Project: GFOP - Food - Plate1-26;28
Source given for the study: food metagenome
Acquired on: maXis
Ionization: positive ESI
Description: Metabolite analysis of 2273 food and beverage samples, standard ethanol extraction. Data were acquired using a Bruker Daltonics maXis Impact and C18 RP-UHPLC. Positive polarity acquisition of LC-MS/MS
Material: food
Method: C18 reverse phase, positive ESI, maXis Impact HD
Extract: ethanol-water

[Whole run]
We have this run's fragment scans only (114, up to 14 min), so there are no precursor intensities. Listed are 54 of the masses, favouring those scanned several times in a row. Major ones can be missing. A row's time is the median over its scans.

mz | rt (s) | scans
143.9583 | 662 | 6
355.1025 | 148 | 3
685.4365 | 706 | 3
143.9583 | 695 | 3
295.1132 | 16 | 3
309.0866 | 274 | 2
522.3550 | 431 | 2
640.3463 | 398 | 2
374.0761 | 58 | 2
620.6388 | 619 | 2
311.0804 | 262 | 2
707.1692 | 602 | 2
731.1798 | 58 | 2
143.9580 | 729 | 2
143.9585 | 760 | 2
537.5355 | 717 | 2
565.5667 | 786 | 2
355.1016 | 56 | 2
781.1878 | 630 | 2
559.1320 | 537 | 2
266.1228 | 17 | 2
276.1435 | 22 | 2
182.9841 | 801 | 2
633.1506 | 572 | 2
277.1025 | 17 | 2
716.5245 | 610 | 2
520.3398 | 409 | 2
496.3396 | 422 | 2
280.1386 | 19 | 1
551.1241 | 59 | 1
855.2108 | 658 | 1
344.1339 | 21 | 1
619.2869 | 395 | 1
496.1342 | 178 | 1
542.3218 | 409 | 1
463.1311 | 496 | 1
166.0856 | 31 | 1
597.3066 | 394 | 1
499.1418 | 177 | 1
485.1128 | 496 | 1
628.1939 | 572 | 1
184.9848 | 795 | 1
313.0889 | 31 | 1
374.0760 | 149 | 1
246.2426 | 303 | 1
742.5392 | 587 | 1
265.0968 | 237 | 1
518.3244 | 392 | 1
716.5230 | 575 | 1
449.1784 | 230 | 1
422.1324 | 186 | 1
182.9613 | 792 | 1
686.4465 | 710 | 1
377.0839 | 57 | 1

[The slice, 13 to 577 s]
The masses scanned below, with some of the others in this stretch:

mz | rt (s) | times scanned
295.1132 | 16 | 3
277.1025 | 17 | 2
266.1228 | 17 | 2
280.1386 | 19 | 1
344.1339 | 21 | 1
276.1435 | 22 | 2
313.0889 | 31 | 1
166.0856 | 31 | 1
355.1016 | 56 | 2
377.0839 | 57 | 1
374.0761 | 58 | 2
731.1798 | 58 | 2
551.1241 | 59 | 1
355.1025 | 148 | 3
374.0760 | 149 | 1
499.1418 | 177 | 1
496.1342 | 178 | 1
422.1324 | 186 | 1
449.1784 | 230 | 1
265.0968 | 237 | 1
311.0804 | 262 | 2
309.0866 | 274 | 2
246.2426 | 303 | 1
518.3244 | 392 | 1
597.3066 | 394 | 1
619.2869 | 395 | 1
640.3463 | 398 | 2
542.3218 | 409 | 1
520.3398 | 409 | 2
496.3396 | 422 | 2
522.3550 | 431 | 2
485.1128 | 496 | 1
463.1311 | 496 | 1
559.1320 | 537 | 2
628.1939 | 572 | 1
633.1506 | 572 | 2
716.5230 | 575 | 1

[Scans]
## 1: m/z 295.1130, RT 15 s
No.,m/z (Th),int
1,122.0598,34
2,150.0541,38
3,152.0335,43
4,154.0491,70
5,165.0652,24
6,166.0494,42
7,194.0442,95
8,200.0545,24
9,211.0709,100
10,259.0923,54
Ion C10H19N2O8+, likely [M+H]+ of C10H18N2O8; structure open.
Assigned peaks: 259.0923 C10H15N2O6+ loss of 2 H2O; 211.0709 C9H11N2O4+; 200.0545 C8H10NO5+; 194.0442 C9H8NO4+; 166.0494 C8H8NO3+; 165.0652 C8H9N2O2+; 154.0491 C7H8NO3+; 152.0335 C7H6NO3+; 150.0541 C8H8NO2+; 122.0598 C7H8NO+
Possible structures for C10H18N2O8 [M+H]+ (probability): NC(=O)CC(NC(C=O)C(O)C(O)C(O)CO)C(=O)O (in silico) (15%); Fructose-asparagine, NC(=O)CC(NCC(=O)C(O)C(O)C(O)CO)C(=O)O (12%); NC(=O)CC(NCC1(O)OCC(O)C(O)C1O)C(=O)O (5%); not listed (68%)

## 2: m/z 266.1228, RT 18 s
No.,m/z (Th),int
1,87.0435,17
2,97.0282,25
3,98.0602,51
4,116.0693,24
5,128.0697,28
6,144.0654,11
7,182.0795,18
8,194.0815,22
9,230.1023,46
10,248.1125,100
Ion C10H20NO7+, likely [M+H]+ of C10H19NO7; structure open. Likely class: Carboxylic acids and derivatives.
Assigned peaks: 248.1125 C10H18NO6+ loss of H2O; 230.1023 C10H16NO5+ loss of 2 H2O; 194.0815 C10H12NO3+; 182.0795 C9H12NO3+; 144.0654 C6H10NO3+ loss of C4H10O4; 128.0697 C6H10NO2+ loss of C4H10O5; 116.0693 C5H10NO2+ loss of C5H10O5; 98.0602 C5H8NO+ loss of C5H12O6; 97.0282 C5H5O2+; 87.0435 C4H7O2+ loss of C6H13NO5
Possible structures for C10H19NO7 [M+H]+ (probability): 1-[(3-carboxypropyl)amino]-1-deoxy-fructofuranose, O=C(O)CCCNCC1(O)OC(CO)C(O)C1O (30%); O=C(O)CCCNCC1(O)OCC(O)C(O)C1O (9%); O=C(O)CCCNC1C(O)OC(CO)C(O)C1O (6%); O=C(O)CCCNCC(=O)C(O)C(O)C(O)CO (4%); O=C(O)CCCNCC1OC(O)(CO)C(O)C1O (3%); not listed (48%)

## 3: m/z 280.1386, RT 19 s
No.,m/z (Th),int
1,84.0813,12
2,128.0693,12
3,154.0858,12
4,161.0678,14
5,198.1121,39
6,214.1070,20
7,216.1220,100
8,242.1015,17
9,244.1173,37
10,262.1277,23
Ion C11H22NO7+, likely [M+H]+ of C11H21NO7; structure open. Likely class: Carboxylic acids and derivatives.
Assigned peaks: 262.1277 C11H20NO6+ loss of H2O; 244.1173 C11H18NO5+ loss of 2 H2O; 216.1220 C10H18NO4+ loss of CH2O2 + H2O; 214.1070 C10H16NO4+; 198.1121 C10H16NO3+; 154.0858 C8H12NO2+; 128.0693 C6H10NO2+ loss of C5H12O5; 84.0813 C5H10N+ loss of C6H12O7
Possible structures for C11H21NO7 [M+H]+ (probability): CC(C)C(NCC(=O)C(O)C(O)C(O)CO)C(=O)O (22%); N-(1-Deoxy-1-fructosyl)valine, CC(C)C(NCC1(O)OC(CO)C(O)C1O)C(=O)O (20%); N-(1-deoxy-fructopyranos-1-yl)-valine betaine, CC(C)C(NCC1(O)OCC(O)C(O)C1O)C(=O)O (19%); CC(C)C(NC(C=O)C(O)C(O)C(O)CO)C(=O)O (8%); not listed (31%)

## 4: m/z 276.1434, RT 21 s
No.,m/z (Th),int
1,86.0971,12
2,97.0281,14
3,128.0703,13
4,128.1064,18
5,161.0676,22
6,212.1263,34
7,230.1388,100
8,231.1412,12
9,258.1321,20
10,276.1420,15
The ion is C12H22NO6+. Likely class: Carboxylic acids and derivatives.
Assigned peaks: 276.1420 C12H22NO6+ precursor; 258.1321 C12H20NO5+ loss of H2O; 230.1388 C11H20NO4+ loss of CH2O2; 212.1263 C11H18NO3+ loss of CH2O2 + H2O; 128.1064 C7H14NO+ loss of C5H8O5; 128.0703 C6H10NO2+ loss of C6H12O4; 97.0281 C5H5O2+ loss of C7H17NO4; 86.0971 C5H12N+ loss of C7H10O6

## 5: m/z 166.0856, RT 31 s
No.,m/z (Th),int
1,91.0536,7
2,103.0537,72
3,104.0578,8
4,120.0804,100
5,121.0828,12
Phenylalanine, C9H11NO2, [M+H]+, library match (level 2). SMILES NC(Cc1ccccc1)C(=O)O. (Carboxylic acids and derivatives).
Assigned peaks: 120.0804 C8H10N+ phenylalanine immonium; 103.0537 C8H7+ loss of CH5NO2; 91.0536 C7H7+ benzyl/tropylium

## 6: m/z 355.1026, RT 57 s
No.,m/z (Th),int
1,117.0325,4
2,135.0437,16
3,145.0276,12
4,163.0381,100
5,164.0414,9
C16H18O9, seen as [M+H]+. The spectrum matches Chlorogenic Acid, O=C(C=Cc1ccc(O)c(O)c1)OC1CC(O)(C(=O)O)CC(O)C1O (MSI level 2). Alternative with the same formula: Cryptochlorogenic acid (O=C(C=Cc1ccc(O)c(O)c1)OC1C(O)CC(O)(C(=O)O)CC1O). Belongs to Organooxygen compounds.
Assigned peaks: 163.0381 C9H7O3+ loss of C7H12O6; 145.0276 C9H5O2+; 135.0437 C8H7O2+; 117.0325 C8H5O+

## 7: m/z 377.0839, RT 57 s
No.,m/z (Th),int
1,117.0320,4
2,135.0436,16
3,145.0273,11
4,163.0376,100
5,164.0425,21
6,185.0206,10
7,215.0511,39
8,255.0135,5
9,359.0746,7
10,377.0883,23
Elutes with scan 6, and together they fit one molecule, C16H18O9, as [M+H]+ there and [M+Na]+ here. Level 3: C16H18O9 | [M+Na]+ | Chlorogenic Acid or isomer | O=C(C=Cc1ccc(O)c(O)c1)OC1CC(O)(C(=O)O)CC(O)C1O The spectrum does not separate it from Cryptochlorogenic acid (O=C(C=Cc1ccc(O)c(O)c1)OC1C(O)CC(O)(C(=O)O)CC1O). Class: Organooxygen compounds.
Assigned peaks: 215.0511 C7H12NaO6+ loss of C9H6O3; 185.0206 C9H6NaO3+ loss of C7H12O6; 163.0376 C9H7O3+; 145.0273 C9H5O2+; 135.0436 C8H7O2+; 117.0320 C8H5O+

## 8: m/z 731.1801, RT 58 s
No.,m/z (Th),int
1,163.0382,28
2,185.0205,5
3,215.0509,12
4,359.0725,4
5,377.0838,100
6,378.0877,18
Elutes with scan 6, and the two masses fit one molecule, C16H18O9, as [M+H]+ there and [2M+Na]+ here. The ion is then C32H36NaO18+.
Assigned peaks: 215.0509 C7H12NaO6+; 185.0205 C9H6NaO3+; 163.0382 C9H7O3+

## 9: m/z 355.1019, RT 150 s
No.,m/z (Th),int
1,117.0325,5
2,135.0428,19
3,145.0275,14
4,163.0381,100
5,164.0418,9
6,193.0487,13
Chlorogenic Acid, C16H18O9, [M+H]+, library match (level 2). SMILES O=C(C=Cc1ccc(O)c(O)c1)OC1CC(O)(C(=O)O)CC(O)C1O Ambiguous: Cryptochlorogenic acid (O=C(C=Cc1ccc(O)c(O)c1)OC1C(O)CC(O)(C(=O)O)CC1O) fits too. Compound class: Organic oxygen compounds > Organooxygen compounds.
Assigned peaks: 163.0381 C9H7O3+ loss of C7H12O6; 145.0275 C9H5O2+; 135.0428 C8H7O2+; 117.0325 C8H5O+

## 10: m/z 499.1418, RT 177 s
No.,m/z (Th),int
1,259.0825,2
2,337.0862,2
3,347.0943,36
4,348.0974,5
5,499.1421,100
Ion C20H28NaO13+, likely [M+Na]+ of C20H28O13; structure open. Likely class: Organooxygen compounds.
Assigned peaks: 499.1421 C20H28NaO13+ precursor; 337.0862 C14H18NaO8+ loss of C6H10O5

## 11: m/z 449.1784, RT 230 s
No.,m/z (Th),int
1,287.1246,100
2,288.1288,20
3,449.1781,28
Ion C21H30NaO9+, likely [M+Na]+ of C21H30O9; structure open.
Assigned peaks: 449.1781 C21H30NaO9+ precursor; 287.1246 C15H20NaO4+ loss of C6H10O5

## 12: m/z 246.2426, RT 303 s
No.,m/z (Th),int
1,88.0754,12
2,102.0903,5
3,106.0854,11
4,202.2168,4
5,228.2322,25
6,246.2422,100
The ion is C14H32NO2+.
Assigned peaks: 246.2422 C14H32NO2+ precursor; 228.2322 C14H30NO+ loss of H2O; 202.2168 C12H28NO+ loss of C2H4O

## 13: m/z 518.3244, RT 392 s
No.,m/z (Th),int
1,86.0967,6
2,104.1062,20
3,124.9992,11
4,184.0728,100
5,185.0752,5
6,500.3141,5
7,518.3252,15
Level 3: LPC 18:3 | C26H48NO7P | [M+H]+.
Assigned peaks: 518.3252 C26H49NO7P+ precursor; 500.3141 C26H47NO6P+ loss of H2O; 184.0728 C5H15NO4P+; 124.9992 C2H6O4P+; 104.1062 C5H14NO+; 86.0967 C5H12N+

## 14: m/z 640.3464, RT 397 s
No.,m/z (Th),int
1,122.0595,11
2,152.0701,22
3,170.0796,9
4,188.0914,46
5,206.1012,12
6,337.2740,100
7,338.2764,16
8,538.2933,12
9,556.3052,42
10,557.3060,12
Ion C29H55NO12P+, likely [M+H]+ of C29H54NO12P; structure open. Likely class: Glycerophospholipids.
Assigned peaks: 337.2740 C21H37O3+; 206.1012 C8H16NO5+; 188.0914 C8H14NO4+; 170.0796 C8H12NO3+; 152.0701 C8H10NO2+; 122.0595 C7H8NO+
Possible structures for C29H54NO12P [M+H]+ (probability): CCCCCC=CCC=CCCCCCCCC(=O)OCC(O)COP(=O)(O)OCCNCC1(O)OCC(O)C(O)C1O (44%); CCCCCC=CCC=CCCCCCCCC(=O)OC(CO)COP(=O)(O)OCCNCC1(O)OCC(O)C(O)C1O (27%); Hexosyl LPE 18:2, CCCCCC=CCC=CCCCCCCCC(=O)OC(CO)COP(=O)(O)OCCNC1OC(CO)C(O)C(O)C1O (6%); not listed (23%)

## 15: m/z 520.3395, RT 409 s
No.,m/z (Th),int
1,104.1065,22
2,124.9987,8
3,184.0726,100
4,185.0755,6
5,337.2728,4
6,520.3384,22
lysophosphatidylcholine; LPC 18:2; C26H50NO7P; [M+H]+.
Assigned peaks: 520.3384 C26H51NO7P+ precursor; 337.2728 C21H37O3+ loss of C5H14NO4P; 184.0726 C5H15NO4P+; 124.9987 C2H6O4P+; 104.1065 C5H14NO+

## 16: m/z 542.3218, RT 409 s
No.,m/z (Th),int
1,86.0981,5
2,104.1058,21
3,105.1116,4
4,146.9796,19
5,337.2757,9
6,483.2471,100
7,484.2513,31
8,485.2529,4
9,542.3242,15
Appears at about the same time as scan 15, and the two masses fit one molecule, C26H50NO7P, as [M+H]+ there and [M+Na]+ here. That would make the ion C26H50NNaO7P+.
Assigned peaks: 542.3242 C26H50NNaO7P+ precursor; 483.2471 C23H41NaO7P+ loss of C3H9N; 104.1058 C5H14NO+

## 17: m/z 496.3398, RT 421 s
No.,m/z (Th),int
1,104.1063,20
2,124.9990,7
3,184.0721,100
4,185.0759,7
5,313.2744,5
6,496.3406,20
[M+H]+ of LPC 16:0, C24H50NO7P (rule-based lipid annotation). Branching and the place of the chain on the backbone are not determined.
Assigned peaks: 496.3406 C24H51NO7P+ precursor; 184.0721 C5H15NO4P+; 124.9990 C2H6O4P+; 104.1063 C5H14NO+

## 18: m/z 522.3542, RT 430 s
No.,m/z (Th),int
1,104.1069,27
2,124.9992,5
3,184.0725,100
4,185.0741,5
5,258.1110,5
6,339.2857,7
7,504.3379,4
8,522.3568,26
Fragments are those of a lysophosphatidylcholine. Mass fits LPC 18:1, C26H52NO7P, as [M+H]+.
Assigned peaks: 522.3568 C26H53NO7P+ precursor; 339.2857 C21H39O3+ loss of C5H14NO4P; 184.0725 C5H15NO4P+; 124.9992 C2H6O4P+; 104.1069 C5H14NO+

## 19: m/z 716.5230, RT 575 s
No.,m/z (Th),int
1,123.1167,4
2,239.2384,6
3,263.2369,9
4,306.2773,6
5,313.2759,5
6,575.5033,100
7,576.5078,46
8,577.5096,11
Level 3: PE 34:2 | C39H74NO8P | [M+H]+.
Assigned peaks: 575.5033 C37H67O4+ loss of C2H8NO4P; 306.2773 C20H36NO+; 263.2369 C18H31O+; 123.1167 C9H15+

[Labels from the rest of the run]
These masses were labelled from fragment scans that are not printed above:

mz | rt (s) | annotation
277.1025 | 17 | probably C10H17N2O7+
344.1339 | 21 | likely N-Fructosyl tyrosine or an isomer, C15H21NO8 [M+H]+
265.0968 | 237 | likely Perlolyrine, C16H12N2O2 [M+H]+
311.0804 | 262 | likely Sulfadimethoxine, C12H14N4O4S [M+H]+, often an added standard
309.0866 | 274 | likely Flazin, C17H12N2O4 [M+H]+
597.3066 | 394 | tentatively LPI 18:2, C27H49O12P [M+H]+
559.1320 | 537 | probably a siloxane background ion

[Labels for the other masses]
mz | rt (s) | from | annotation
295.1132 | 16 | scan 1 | probably C10H18N2O8 [M+H]+
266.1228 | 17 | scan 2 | probably C10H19NO7 [M+H]+
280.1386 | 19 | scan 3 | probably C11H21NO7 [M+H]+
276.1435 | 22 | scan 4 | C12H22NO6+
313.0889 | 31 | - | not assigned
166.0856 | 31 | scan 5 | putatively Phenylalanine, C9H11NO2 [M+H]+
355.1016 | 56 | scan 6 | putatively Chlorogenic Acid or an isomer, C16H18O9 [M+H]+
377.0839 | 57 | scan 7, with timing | probably [M+Na]+ of the molecule that gives 355.1016 (putatively Chlorogenic Acid or an isomer)
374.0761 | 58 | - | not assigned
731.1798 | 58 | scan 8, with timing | probably [2M+Na]+ of the molecule that gives 355.1016 (putatively Chlorogenic Acid or an isomer)
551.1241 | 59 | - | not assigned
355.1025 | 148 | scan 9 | putatively Chlorogenic Acid or an isomer, C16H18O9 [M+H]+
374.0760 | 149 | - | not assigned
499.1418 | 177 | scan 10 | probably C20H28O13 [M+Na]+
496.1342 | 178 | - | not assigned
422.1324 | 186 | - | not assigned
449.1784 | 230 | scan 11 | probably C21H30O9 [M+Na]+
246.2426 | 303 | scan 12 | C14H32NO2+
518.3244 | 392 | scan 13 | LPC 18:3, C26H48NO7P [M+H]+
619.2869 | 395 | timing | probably [M+Na]+ of the molecule that gives 597.3066 (tentatively LPI 18:2)
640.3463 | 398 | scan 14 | probably C29H54NO12P [M+H]+
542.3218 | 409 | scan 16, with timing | probably [M+Na]+ of the molecule that gives 520.3398 (LPC 18:2)
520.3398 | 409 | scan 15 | LPC 18:2, C26H50NO7P [M+H]+
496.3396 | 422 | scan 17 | LPC 16:0, C24H50NO7P [M+H]+
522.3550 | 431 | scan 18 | LPC 18:1, C26H52NO7P [M+H]+
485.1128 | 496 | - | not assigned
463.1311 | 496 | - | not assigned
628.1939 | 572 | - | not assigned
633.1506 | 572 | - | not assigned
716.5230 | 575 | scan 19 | PE 34:2, C39H74NO8P [M+H]+

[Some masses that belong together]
- At 56 s, 3 masses probably come from one molecule, putatively Chlorogenic Acid or an isomer (C16H18O9): 355.1016 [M+H]+, 377.0839 [M+Na]+ and 731.1798 [2M+Na]+.
- At 394 s, 2 masses probably come from one molecule, tentatively LPI 18:2 (C27H49O12P): 597.3066 [M+H]+ and 619.2869 [M+Na]+.
- At 409 s, 2 masses probably come from one molecule, LPC 18:2 (C26H50NO7P): 520.3398 [M+H]+ and 542.3218 [M+Na]+.